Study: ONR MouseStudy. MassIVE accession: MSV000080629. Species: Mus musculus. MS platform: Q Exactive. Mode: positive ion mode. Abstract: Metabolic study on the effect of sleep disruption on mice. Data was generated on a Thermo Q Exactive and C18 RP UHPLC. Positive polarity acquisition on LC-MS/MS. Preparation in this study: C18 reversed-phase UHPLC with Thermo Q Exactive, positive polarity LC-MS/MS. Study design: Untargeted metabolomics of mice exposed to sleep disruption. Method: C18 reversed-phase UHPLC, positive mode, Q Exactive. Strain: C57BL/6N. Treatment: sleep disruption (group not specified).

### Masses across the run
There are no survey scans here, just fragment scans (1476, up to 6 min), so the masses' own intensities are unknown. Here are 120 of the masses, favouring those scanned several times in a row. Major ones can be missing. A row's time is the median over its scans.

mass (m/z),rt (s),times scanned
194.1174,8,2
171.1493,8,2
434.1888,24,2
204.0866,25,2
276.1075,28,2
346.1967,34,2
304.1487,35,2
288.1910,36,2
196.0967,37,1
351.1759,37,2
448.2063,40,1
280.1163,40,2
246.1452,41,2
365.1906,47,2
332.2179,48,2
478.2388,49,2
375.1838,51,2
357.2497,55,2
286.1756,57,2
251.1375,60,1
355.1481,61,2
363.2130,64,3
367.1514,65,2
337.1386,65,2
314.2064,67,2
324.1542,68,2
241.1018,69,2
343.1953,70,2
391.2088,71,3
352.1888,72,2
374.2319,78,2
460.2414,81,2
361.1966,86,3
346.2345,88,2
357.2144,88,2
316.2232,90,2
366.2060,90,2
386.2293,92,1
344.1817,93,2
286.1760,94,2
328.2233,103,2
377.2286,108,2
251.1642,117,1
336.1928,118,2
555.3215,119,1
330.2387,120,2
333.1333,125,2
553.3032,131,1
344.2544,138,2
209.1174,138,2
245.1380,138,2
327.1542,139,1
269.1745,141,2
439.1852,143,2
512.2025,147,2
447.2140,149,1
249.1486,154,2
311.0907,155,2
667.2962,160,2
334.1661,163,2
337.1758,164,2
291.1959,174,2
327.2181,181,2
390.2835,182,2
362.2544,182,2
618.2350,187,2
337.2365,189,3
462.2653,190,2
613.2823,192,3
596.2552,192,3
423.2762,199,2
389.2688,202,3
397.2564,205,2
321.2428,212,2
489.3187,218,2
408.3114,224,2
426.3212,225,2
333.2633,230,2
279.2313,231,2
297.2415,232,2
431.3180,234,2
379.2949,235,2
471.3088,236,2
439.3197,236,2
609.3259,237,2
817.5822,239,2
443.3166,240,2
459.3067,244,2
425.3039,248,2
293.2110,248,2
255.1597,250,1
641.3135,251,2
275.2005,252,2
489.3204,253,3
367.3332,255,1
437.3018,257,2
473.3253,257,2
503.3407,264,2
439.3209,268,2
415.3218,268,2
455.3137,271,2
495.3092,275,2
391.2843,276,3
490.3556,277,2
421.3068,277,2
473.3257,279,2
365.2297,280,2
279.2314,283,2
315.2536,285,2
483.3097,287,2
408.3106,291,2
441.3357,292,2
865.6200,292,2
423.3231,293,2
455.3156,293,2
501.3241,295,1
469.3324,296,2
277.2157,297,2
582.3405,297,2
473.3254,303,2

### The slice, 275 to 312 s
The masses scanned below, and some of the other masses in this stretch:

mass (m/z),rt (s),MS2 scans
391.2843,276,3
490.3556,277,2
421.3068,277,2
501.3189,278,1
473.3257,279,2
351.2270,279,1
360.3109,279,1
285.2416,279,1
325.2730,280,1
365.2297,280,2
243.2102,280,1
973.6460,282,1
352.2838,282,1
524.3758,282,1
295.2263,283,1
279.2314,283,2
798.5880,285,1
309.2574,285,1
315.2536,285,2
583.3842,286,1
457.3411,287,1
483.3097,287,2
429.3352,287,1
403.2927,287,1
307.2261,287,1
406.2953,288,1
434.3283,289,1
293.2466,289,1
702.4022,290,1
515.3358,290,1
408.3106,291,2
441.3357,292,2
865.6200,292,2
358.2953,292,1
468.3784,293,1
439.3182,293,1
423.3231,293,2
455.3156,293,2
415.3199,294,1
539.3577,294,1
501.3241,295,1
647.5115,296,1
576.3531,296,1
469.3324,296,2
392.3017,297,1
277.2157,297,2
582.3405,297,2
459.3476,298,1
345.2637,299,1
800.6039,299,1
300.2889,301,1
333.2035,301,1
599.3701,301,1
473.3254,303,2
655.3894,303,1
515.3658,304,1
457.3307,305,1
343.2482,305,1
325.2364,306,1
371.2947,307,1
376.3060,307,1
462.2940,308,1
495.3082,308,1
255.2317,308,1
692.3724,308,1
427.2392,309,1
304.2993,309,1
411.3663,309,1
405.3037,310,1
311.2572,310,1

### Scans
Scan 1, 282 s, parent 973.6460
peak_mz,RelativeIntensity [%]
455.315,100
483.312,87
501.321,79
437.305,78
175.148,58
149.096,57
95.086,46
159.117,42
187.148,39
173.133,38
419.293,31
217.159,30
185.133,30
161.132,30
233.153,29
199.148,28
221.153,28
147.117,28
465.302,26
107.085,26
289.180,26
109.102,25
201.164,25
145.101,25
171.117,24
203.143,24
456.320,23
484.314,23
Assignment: Fragments with one fitting formula: 173.133 C13H17+, 161.132 C12H17+, 159.117 C12H15+, 149.096 C10H13O+, 95.086 C7H11+. No confident formula. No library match.

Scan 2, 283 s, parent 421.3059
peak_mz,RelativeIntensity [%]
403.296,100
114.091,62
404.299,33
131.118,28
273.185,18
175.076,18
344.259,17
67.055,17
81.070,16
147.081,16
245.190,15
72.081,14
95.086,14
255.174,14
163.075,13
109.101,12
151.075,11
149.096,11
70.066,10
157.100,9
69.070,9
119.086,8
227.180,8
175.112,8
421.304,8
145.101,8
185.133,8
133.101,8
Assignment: Losses from the precursor: H2O to 403.296. Ion C24H41N2O4+, likely [M+H]+ of C24H40N2O4; structure open. (p = 0.83)

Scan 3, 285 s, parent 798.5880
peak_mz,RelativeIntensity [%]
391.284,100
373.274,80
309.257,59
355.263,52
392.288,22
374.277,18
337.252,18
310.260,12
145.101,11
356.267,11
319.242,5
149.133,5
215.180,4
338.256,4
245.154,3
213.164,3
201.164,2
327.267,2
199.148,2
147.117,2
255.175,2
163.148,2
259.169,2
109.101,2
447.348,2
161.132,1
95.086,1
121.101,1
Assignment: [2M+NH4]+ of C24H38O4; probably 12-Ketolithocholic acid, CC(CCC(=O)O)C1CCC2C3CCC4CC(O)CCC4(C)C3CC(=O)C12C or a near isomer. (p = 0.78) Class: Steroids and steroid derivatives. This ion alone may not settle the call.

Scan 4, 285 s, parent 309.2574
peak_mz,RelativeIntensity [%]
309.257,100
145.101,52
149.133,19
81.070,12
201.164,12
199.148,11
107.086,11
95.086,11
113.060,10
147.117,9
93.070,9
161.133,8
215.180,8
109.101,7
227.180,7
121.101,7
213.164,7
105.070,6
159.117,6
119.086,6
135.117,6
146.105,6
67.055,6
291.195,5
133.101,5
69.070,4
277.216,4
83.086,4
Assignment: Ion formula probably C23H33+. (p = 0.78)

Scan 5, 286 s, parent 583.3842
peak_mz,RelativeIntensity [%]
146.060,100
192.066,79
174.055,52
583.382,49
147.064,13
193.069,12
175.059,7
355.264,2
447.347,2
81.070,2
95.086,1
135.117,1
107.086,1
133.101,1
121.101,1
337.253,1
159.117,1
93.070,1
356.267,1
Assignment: Ion formula C30H56NaO9+; adduct and structure open. This ion alone may not settle the call. Some main peaks are unassigned, so the spectrum may be mixed.

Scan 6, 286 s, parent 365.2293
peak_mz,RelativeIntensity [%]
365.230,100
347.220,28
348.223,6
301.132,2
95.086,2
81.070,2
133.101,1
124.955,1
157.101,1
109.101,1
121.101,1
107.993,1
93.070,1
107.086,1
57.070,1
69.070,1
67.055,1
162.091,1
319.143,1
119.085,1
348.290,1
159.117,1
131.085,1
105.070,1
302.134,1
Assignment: Losses from the precursor: H2O to 347.220. Ion formula probably C19H34NaO5+. (p = 0.60)

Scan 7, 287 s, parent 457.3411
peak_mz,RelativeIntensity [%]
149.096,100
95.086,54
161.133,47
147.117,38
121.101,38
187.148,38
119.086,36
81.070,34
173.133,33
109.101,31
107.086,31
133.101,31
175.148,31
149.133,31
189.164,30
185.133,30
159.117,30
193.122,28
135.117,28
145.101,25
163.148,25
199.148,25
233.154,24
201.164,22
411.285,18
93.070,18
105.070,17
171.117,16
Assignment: Fragments with one fitting formula: 161.133 C12H17+, 149.096 C10H13O+, 147.117 C11H15+, 119.086 C9H11+, 95.086 C7H11+. Candidate ion formulas, none certain: C28H45N2O3+, score 0.30. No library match.

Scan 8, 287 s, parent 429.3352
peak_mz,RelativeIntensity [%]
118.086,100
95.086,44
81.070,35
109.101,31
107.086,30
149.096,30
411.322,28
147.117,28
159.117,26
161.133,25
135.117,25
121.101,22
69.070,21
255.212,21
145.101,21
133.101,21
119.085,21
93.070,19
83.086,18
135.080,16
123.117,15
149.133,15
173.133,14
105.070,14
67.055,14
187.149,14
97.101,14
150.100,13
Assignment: Ion formula C28H45O3+; adduct and structure open. (p = 1.00)

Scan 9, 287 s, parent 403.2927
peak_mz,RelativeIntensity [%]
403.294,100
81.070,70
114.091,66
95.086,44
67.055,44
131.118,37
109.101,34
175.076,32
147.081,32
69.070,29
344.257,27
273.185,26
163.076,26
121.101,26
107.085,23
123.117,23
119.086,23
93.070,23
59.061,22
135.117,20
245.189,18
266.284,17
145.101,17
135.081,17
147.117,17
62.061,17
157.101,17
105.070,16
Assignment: Ion formula probably C24H39N2O3+. This ion alone may not settle the call. (p = 0.63)

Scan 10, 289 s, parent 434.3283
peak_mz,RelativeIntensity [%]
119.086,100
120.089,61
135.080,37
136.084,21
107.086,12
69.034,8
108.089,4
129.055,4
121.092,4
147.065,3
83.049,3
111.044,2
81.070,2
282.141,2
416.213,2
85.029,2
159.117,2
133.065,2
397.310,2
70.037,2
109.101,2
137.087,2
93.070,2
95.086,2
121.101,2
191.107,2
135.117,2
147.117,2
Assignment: Ion formula probably C26H44NO4+. A better scan would help confirm this. (p = 0.84)

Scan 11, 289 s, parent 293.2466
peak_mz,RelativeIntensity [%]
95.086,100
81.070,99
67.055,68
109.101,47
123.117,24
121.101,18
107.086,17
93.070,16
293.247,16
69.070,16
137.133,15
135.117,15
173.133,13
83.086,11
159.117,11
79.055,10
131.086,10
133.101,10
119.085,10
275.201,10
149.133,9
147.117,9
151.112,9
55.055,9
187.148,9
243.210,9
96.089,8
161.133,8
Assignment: Tentatively the lipid FA 18:3 methyl ester (C19H32O2, [M+H]+). (p = 0.59)

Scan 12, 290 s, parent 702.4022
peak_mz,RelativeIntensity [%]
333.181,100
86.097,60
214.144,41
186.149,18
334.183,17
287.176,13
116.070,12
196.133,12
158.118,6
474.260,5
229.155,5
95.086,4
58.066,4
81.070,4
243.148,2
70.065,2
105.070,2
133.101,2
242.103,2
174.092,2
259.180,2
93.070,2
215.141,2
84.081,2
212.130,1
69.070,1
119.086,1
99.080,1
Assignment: Fragments with one fitting formula: 116.070 C5H10NO2+, 86.097 C5H12N+. Possible markers: 86.097 (leucine or isoleucine immonium). No confident formula. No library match.

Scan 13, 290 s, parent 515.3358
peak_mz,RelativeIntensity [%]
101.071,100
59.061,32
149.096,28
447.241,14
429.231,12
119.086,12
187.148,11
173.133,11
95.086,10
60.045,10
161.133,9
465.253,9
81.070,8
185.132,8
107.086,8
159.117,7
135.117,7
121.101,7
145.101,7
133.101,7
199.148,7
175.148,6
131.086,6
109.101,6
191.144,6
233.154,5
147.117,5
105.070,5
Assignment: Ion formula C31H47O6+; adduct and structure open. A better scan would help confirm this. Some main peaks are unassigned, so the spectrum may be mixed.

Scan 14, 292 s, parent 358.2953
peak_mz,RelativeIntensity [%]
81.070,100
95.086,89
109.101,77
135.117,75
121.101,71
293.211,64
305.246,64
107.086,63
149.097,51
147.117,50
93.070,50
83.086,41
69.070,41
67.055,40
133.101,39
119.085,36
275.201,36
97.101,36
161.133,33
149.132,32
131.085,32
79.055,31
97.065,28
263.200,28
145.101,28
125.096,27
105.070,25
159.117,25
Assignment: Ion C20H40NO4+, likely [M+NH4]+ of C20H36O4; structure open. A better scan would help confirm this. (p = 0.85)

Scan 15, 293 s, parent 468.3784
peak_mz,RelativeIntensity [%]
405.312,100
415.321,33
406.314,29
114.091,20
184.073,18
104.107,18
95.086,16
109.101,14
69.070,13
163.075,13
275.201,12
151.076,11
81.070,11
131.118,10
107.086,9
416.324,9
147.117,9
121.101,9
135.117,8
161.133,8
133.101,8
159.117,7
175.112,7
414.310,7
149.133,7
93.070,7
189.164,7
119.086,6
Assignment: Fragments with one fitting formula: 109.101 C8H13+, 104.107 C5H14NO+, 95.086 C7H11+, 81.070 C6H9+, 69.070 C5H9+. Possible markers: 104.107 (choline). No confident formula. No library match.

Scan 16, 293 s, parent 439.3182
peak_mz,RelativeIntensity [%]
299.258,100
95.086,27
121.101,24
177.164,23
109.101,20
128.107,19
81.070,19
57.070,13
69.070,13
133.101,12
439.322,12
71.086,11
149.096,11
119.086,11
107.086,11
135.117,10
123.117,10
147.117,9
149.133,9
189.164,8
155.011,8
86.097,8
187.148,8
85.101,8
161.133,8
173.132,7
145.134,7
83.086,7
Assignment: Ion formula probably C29H43O3+. (p = 0.59)

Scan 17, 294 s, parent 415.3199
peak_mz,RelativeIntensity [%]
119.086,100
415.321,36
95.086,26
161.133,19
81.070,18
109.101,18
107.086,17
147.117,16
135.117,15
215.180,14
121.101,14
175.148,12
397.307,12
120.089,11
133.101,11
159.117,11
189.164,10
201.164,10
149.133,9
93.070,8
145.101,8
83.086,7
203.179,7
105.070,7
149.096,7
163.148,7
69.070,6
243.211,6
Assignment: Ion formula C27H43O3+; adduct and structure open. A better scan would help confirm this. (p = 0.96)

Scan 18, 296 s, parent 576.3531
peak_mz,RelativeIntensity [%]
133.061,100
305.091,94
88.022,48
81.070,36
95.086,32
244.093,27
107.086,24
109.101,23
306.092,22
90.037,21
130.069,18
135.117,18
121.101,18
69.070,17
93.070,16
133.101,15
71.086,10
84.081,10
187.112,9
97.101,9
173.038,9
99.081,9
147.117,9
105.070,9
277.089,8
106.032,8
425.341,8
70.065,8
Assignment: Fragments with one fitting formula: 135.117 C10H15+, 109.101 C8H13+, 107.086 C8H11+, 95.086 C7H11+, 81.070 C6H9+. No confident formula. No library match.

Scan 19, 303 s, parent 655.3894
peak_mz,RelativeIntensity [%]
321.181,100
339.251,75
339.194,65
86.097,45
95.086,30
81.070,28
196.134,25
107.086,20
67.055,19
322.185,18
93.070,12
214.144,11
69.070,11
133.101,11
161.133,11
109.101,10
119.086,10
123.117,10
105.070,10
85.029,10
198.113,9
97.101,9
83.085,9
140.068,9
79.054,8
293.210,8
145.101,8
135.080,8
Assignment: Fragments with one fitting formula: 107.086 C8H11+, 95.086 C7H11+, 86.097 C5H12N+, 81.070 C6H9+, 67.055 C5H7+. Possible markers: 86.097 (leucine or isoleucine immonium). No confident formula. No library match.

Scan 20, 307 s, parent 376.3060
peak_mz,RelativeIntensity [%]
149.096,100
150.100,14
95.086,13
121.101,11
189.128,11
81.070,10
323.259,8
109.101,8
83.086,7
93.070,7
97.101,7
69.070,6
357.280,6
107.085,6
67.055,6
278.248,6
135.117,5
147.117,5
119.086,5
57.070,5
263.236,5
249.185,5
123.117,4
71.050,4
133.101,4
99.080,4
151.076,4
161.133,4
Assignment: Ion formula probably C20H42NO5+. (p = 0.68)

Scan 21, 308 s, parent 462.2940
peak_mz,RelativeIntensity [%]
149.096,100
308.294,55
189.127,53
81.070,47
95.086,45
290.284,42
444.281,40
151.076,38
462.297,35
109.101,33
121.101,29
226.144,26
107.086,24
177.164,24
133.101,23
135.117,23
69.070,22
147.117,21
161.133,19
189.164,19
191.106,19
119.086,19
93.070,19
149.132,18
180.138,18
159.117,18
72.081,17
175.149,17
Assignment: Fragments with one fitting formula: 149.096 C10H13O+, 109.101 C8H13+, 107.086 C8H11+, 95.086 C7H11+, 81.070 C6H9+. Candidate ion formulas, none certain: C25H40N3O5+, score 0.11. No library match.

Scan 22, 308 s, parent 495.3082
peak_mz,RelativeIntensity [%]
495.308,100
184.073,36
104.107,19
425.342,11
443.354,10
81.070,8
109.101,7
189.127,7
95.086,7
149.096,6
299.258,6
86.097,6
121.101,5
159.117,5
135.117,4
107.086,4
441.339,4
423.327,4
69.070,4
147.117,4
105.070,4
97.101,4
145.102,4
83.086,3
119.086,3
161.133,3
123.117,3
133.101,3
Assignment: Fragments with one fitting formula: 149.096 C10H13O+, 109.101 C8H13+, 104.107 C5H14NO+, 95.086 C7H11+, 81.070 C6H9+. Possible markers: 104.107 (choline). No confident formula. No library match.

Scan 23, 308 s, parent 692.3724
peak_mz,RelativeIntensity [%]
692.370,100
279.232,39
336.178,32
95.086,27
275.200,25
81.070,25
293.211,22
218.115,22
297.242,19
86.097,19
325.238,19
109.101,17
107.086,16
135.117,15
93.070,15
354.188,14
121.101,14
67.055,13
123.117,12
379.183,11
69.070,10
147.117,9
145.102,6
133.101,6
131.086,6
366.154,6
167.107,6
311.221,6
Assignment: Ion C33H55N3NaO11+, likely [M+Na]+ of C33H55N3O11; structure open. (p = 0.85). Class: Peptidomimetics. A better scan would help confirm this.
Chance of each structure for C33H55N3O11 [M+Na]+:
  CC(C)C1OC(=O)C(C(C)C)N(C)C(=O)C(C(C)C)OC(=O)C(C(C)C(=O)O)N(C)C(=O)C(C(C)C)OC(=O)C(C(C)C)N(C)C1=O (in silico): 0.11
  CC(C)C1OC(=O)C(C(C)C)N(C)C(=O)C(C(C)C)OC(=O)C(C(C)C)N(C)C(=O)C(C(C)C(=O)O)OC(=O)C(C(C)C)N(C)C1=O (in silico): 0.05
  something else: 0.84

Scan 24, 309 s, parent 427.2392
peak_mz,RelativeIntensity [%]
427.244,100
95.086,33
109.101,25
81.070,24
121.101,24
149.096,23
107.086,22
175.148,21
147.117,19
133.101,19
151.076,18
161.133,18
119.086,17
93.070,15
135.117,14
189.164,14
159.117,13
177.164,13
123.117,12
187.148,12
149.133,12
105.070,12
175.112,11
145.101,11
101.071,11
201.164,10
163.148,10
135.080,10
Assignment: Fragments with one fitting formula: 149.096 C10H13O+, 109.101 C8H13+, 107.086 C8H11+, 95.086 C7H11+, 81.070 C6H9+. No confident formula. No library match.

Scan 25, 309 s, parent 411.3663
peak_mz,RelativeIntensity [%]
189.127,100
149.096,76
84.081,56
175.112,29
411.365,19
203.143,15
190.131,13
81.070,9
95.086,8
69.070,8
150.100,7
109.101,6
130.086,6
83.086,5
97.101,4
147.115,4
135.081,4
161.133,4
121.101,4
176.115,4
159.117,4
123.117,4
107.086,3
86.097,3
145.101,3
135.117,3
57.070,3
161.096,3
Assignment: Fragments with one fitting formula: 149.096 C10H13O+, 95.086 C7H11+, 84.081 C5H10N+, 81.070 C6H9+, 69.070 C5H9+. Possible markers: 84.081 (lysine or pipecolate immonium). No confident formula. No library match.

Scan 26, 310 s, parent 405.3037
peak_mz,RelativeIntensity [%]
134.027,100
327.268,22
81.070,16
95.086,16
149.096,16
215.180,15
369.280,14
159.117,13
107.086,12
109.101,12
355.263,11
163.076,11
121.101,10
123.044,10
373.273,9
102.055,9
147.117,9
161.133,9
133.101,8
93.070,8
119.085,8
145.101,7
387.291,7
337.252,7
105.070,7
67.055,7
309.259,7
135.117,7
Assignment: Ion formula probably C21H42NO6+. The selected precursor is its M+1 isotope peak.

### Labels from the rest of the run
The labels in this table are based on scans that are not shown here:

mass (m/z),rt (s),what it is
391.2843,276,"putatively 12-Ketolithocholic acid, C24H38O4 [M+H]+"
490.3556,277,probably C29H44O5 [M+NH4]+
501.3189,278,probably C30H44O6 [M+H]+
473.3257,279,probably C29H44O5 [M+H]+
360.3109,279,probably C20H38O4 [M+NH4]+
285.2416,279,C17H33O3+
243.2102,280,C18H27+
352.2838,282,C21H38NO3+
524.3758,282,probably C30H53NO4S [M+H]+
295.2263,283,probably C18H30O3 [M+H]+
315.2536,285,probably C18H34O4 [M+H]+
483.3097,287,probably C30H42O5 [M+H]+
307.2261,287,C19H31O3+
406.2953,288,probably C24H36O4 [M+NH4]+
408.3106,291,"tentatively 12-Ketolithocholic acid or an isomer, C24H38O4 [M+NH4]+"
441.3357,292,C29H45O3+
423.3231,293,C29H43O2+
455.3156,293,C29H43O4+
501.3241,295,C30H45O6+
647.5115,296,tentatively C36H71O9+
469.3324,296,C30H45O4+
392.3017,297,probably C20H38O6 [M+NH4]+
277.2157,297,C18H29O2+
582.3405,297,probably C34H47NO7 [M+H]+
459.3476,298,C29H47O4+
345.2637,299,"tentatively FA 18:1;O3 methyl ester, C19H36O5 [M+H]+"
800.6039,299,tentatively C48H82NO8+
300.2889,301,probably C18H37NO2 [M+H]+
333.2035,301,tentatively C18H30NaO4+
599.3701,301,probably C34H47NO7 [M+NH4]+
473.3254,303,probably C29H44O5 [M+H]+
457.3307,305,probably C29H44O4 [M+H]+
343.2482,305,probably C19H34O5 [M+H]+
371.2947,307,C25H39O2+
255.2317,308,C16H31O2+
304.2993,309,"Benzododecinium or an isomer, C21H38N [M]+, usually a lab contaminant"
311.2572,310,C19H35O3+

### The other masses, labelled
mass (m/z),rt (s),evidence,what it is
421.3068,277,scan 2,probably C24H40N2O4 [M+H]+
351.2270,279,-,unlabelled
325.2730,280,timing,probably [M+H-H2O]+ of the molecule that gives 360.3109 (C20H38O4)
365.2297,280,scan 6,tentatively C19H34NaO5+
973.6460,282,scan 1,unlabelled
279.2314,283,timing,probably [M+H-2H2O]+ of the molecule that gives 315.2536 (C18H34O4)
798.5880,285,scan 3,"likely 12-Ketolithocholic acid or an isomer, C24H38O4 [2M+NH4]+"
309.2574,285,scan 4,tentatively C23H33+
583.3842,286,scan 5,probably C30H56NaO9+ (the spectrum may be mixed)
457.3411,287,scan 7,unlabelled
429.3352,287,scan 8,C28H45O3+
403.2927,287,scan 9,tentatively C24H39N2O3+
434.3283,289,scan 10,tentatively C26H44NO4+
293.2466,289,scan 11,"tentatively FA 18:3 methyl ester, C19H32O2 [M+H]+"
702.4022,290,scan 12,unlabelled
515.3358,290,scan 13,probably C31H47O6+ (the spectrum may be mixed)
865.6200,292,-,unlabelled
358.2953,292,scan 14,probably C20H36O4 [M+NH4]+
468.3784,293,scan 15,unlabelled
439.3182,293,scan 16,tentatively C29H43O3+
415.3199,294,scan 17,probably C27H43O3+
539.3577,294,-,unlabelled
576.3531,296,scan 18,unlabelled
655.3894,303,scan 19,unlabelled
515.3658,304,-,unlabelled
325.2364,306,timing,probably [M+H-H2O]+ of the molecule that gives 343.2482 (C19H34O5)
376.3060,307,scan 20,tentatively C20H42NO5+
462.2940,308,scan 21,unlabelled
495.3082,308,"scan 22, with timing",probably [M+Na]+ of the molecule that gives 473.3254 (C29H44O5)
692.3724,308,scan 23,probably C33H55N3O11 [M+Na]+
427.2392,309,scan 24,unlabelled
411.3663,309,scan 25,unlabelled
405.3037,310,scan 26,perhaps an isotope peak of C21H42NO6+

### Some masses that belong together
- At 279 s, 2 masses probably come from one molecule, C20H38O4: 360.3109 [M+NH4]+ and 325.2730 [M+H-H2O]+.
- At 285 s, 2 masses probably come from one molecule, C18H34O4: 315.2536 [M+H]+ and 279.2314 [M+H-2H2O]+.
- At 303 s, 2 masses probably come from one molecule, C29H44O5: 473.3254 [M+H]+ and 495.3082 [M+Na]+.
- At 305 s, 2 masses probably come from one molecule, C19H34O5: 343.2482 [M+H]+ and 325.2364 [M+H-H2O]+.